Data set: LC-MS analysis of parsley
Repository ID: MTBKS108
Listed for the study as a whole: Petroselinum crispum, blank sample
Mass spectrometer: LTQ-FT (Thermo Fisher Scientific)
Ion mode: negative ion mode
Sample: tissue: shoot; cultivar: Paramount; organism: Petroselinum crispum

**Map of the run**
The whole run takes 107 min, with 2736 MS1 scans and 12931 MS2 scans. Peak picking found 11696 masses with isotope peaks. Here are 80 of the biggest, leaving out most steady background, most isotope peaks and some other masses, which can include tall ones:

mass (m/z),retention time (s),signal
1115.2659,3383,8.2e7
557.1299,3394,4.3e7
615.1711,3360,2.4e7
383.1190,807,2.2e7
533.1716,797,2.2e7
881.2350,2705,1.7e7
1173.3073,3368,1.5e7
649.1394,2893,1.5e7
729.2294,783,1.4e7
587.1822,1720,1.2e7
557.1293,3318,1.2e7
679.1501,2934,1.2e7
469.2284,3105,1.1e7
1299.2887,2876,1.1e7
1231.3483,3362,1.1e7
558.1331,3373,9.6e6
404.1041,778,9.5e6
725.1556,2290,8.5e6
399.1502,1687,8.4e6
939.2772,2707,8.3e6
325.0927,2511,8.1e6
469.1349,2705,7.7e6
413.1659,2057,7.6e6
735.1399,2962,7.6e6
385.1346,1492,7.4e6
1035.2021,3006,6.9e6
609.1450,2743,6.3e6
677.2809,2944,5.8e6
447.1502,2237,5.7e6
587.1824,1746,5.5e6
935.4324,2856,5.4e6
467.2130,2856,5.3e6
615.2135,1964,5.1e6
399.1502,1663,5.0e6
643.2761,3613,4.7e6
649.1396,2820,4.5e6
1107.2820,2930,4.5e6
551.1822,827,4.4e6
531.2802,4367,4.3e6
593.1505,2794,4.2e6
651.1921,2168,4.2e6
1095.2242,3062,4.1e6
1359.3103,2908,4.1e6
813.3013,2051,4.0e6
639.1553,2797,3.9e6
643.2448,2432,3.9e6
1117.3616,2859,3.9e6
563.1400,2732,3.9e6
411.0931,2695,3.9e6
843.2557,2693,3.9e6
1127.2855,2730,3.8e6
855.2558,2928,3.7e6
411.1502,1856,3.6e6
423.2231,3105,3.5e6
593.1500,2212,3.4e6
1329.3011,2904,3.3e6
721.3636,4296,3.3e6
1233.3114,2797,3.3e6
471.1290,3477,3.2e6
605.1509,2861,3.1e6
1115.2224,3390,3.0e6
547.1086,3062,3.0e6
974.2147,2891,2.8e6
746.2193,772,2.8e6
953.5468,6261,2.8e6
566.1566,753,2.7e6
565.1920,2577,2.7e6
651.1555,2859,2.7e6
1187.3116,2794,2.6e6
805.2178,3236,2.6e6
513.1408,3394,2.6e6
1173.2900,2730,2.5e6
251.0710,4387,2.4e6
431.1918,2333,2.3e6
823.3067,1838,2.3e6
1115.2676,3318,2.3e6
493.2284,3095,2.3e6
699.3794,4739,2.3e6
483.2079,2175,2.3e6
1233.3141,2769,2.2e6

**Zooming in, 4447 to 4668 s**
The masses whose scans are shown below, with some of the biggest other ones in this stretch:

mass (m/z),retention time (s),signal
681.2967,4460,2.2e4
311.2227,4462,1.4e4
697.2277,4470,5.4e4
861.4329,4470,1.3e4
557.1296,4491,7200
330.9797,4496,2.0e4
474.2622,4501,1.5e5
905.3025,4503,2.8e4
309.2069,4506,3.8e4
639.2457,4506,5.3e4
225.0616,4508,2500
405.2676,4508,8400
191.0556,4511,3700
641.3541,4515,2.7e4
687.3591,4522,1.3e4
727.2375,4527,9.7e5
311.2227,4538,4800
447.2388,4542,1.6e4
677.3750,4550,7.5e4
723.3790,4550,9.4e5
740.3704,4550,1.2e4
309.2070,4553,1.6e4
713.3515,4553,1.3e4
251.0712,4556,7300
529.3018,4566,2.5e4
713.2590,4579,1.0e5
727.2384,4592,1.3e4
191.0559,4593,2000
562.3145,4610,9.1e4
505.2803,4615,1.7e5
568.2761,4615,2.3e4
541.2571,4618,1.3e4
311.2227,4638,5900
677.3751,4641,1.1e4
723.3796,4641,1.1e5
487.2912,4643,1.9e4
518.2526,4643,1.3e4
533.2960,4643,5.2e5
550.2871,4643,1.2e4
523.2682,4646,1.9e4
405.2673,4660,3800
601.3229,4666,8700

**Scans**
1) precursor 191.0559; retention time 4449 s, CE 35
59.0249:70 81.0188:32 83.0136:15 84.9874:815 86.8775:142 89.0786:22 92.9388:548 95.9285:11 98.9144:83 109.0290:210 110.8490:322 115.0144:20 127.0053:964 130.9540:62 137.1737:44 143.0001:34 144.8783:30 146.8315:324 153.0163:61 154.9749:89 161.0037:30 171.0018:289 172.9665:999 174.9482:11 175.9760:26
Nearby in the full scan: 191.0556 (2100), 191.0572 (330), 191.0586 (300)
Tentative composition C7H11O6-. Some main peaks are unassigned, so the spectrum may be mixed.

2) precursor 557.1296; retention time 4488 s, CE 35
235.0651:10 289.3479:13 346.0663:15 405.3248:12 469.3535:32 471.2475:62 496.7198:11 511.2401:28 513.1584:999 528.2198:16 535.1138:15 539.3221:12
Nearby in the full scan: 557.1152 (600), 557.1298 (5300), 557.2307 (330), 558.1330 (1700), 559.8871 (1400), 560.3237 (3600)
Tentative formulas, best first: C28H29O8S2- 0.23. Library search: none.

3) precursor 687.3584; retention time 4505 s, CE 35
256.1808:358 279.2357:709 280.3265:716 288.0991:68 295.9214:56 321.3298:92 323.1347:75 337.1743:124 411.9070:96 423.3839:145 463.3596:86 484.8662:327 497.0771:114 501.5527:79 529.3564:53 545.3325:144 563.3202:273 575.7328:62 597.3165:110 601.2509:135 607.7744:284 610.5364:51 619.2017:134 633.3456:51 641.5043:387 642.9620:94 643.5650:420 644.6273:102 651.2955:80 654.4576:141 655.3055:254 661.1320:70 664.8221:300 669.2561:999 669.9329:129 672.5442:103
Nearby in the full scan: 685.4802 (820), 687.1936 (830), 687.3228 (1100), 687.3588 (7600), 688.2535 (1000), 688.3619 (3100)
Tentative composition C34H55O14-. Some main peaks are unassigned, so the spectrum may be mixed.

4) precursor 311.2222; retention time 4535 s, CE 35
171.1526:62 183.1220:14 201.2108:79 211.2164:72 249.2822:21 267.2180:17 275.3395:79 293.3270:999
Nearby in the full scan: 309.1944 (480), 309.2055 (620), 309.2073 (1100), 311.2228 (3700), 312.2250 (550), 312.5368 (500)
Tentative composition C18H31O4-. A better scan would help confirm this. Some main peaks are unassigned, so the spectrum may be mixed.

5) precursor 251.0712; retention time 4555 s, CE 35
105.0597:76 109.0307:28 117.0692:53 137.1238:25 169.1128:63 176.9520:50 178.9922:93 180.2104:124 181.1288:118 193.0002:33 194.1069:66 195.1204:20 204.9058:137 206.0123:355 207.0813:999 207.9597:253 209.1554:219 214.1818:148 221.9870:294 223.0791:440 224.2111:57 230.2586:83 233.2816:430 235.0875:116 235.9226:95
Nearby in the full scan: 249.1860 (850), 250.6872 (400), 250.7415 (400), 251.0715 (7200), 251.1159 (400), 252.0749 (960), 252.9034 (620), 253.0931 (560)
Tentative composition C16H11O3-.

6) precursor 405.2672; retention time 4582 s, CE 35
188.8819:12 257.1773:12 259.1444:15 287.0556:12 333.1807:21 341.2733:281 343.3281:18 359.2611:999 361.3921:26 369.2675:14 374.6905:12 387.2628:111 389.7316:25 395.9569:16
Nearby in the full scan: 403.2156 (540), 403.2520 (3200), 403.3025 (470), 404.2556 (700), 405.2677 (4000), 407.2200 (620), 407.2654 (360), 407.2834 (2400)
Losses from the precursor: CH2O2 to 359.2611. Tentative formulas, best first: C23H38N2O2P- 0.19. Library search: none.

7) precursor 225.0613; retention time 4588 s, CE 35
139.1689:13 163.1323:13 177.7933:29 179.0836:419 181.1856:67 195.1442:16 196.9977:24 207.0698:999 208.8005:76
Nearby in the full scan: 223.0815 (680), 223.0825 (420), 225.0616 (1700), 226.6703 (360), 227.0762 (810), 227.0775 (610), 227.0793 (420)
Tentative composition C7H13O8-. Some main peaks are unassigned, so the spectrum may be mixed.

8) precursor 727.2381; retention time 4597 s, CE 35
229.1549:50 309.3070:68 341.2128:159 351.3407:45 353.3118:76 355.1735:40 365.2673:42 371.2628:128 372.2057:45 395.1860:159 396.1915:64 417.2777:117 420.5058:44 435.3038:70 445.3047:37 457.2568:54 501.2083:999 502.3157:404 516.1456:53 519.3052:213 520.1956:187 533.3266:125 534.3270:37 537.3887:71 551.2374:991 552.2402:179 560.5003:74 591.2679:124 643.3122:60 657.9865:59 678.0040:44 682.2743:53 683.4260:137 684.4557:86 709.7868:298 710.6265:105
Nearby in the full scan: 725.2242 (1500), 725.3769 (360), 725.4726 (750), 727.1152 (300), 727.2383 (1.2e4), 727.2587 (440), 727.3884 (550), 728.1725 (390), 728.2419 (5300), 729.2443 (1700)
Tentative formulas, best first: C35H44N4O7PS2- 0.15. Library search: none.

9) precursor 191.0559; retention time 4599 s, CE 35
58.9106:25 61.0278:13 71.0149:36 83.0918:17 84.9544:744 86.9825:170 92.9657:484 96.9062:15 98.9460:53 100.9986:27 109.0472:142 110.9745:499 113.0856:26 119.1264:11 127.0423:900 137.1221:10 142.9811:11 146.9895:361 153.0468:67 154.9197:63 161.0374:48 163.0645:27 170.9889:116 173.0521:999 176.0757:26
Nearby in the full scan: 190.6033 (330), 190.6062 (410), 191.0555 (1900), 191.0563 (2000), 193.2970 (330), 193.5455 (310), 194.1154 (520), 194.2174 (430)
Tentative composition C7H11O6-. Some main peaks are unassigned, so the spectrum may be mixed. The spectrum may be mixed.

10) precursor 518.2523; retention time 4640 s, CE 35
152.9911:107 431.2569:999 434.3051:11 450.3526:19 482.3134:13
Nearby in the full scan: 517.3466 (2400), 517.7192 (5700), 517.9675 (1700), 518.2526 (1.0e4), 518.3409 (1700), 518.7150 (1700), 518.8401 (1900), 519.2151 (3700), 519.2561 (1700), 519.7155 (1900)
Tentative formulas, best first: C24H41NO9P- 0.75. If right, neutral C24H42NO9P, [M-H]-. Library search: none. The spectrum may be mixed.

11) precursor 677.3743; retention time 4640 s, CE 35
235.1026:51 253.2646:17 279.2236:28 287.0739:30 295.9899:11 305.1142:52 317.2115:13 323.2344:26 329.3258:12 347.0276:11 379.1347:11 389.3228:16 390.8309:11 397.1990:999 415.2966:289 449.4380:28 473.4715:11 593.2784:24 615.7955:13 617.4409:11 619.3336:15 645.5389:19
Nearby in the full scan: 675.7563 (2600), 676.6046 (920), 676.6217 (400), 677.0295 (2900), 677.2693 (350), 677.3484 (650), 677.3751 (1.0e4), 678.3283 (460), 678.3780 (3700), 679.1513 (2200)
Formula C36H48F2N8O3 ([M-H]-), rings plus double bonds: 16. No structure assigned.
Assigned peaks:
- 305.1142 = C21H15F2-

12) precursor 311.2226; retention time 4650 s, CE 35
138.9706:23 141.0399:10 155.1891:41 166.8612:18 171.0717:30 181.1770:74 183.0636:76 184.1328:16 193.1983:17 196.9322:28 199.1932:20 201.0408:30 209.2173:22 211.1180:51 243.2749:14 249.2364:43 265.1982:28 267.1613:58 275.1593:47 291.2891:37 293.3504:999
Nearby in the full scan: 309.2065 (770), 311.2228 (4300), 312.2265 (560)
Tentative composition C18H31O4-. Some main peaks are unassigned, so the spectrum may be mixed.

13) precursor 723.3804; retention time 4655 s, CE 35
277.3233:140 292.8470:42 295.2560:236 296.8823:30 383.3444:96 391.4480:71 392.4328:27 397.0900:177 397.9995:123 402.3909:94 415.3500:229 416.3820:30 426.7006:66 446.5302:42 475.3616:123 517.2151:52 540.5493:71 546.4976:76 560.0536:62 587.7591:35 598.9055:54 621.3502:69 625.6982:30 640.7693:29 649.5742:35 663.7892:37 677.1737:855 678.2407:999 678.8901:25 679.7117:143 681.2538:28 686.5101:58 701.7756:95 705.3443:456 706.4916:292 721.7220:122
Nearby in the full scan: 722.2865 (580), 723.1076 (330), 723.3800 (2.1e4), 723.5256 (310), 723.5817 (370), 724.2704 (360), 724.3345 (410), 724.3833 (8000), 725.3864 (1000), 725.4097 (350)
This mass peaks at the same time as that of scan 11, and the two masses fit one molecule, C36H48F2N8O3, as [M-H]- there and [M+HCOO]- here. Going by this scan only: Tentative composition C34H59O16-. A better scan would help confirm this. Some main peaks are unassigned, so the spectrum may be mixed.

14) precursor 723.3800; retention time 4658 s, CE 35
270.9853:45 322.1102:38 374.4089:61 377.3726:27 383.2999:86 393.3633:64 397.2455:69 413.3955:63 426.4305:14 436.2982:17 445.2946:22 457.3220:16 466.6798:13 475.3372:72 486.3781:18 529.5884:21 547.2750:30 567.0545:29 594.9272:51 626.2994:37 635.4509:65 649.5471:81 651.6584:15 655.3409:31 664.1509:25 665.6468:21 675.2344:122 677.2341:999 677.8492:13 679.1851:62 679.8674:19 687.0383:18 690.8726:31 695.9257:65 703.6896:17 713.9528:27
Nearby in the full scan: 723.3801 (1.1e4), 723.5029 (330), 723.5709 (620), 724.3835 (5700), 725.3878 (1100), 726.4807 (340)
This mass peaks at the same time as that of scan 11, and the two masses fit one molecule, C36H48F2N8O3, as [M-H]- there and [M+HCOO]- here. From this scan alone: Tentative composition C34H59O16-. A better scan would help confirm this. Some main peaks are unassigned, so the spectrum may be mixed.

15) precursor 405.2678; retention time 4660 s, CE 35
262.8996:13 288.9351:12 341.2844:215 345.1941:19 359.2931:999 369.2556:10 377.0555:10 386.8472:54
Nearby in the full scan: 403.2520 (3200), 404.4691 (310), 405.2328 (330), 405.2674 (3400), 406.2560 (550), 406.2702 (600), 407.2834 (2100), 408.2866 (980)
Tentative formulas, best first: C22H37N4OS- 0.39. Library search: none.

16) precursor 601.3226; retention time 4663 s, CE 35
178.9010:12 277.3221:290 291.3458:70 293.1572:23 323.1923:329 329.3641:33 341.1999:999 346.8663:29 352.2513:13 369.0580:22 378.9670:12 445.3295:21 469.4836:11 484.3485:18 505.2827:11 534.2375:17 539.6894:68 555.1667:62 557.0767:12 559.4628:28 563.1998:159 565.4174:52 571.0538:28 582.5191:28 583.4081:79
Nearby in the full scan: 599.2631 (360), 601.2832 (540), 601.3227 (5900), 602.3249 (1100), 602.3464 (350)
Tentative formulas, best first: C24H50N4O11P- 0.32. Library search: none.

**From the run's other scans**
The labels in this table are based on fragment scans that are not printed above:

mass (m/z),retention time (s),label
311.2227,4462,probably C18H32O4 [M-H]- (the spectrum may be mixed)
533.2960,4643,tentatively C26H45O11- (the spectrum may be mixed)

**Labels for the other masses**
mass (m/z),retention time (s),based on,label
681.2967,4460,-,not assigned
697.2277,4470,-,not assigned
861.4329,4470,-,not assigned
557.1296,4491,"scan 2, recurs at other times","not assigned (perhaps background, or a peak's tail)"
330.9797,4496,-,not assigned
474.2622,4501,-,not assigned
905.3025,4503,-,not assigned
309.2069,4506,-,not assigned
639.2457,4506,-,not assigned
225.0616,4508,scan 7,tentatively C7H13O8- (the spectrum may be mixed)
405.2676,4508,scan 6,not assigned
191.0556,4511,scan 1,tentatively C7H11O6- (the spectrum may be mixed)
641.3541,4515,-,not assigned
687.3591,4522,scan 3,tentatively C34H55O14- (the spectrum may be mixed)
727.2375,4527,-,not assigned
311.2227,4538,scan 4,tentatively C18H31O4- (the spectrum may be mixed)
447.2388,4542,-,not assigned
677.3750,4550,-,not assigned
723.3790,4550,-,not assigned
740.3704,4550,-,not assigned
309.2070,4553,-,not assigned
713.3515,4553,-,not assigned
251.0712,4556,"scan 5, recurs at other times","tentatively C16H11O3- (perhaps background, or a peak's tail)"
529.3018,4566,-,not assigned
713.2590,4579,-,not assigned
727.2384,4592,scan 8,not assigned
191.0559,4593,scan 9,tentatively C7H11O6- (the spectrum may be mixed)
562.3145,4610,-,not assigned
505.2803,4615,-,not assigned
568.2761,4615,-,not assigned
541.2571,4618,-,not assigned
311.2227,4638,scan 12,tentatively C18H31O4- (the spectrum may be mixed)
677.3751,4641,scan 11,probably C36H48F2N8O3 [M-H]-
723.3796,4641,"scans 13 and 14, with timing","tentatively C34H59O16- (the spectrum may be mixed), though it may just be [M+HCOO]- of the molecule that gives 677.3751 (C36H48F2N8O3)"
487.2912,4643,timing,probably [M-H]- of the molecule that gives 533.2960 (tentatively C25H44O9)
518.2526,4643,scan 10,not assigned
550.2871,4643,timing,probably [M+NO3]- of the molecule that gives 533.2960 (tentatively C25H44O9)
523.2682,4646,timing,probably [M+Cl]- of the molecule that gives 533.2960 (tentatively C25H44O9)
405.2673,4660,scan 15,not assigned
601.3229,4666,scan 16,not assigned

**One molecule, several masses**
- At 4643 s, 4 masses probably come from one molecule, C25H44O9: 533.2960 [M+HCOO]-, 487.2912 [M-H]-, 523.2682 [M+Cl]- and 550.2871 [M+NO3]-.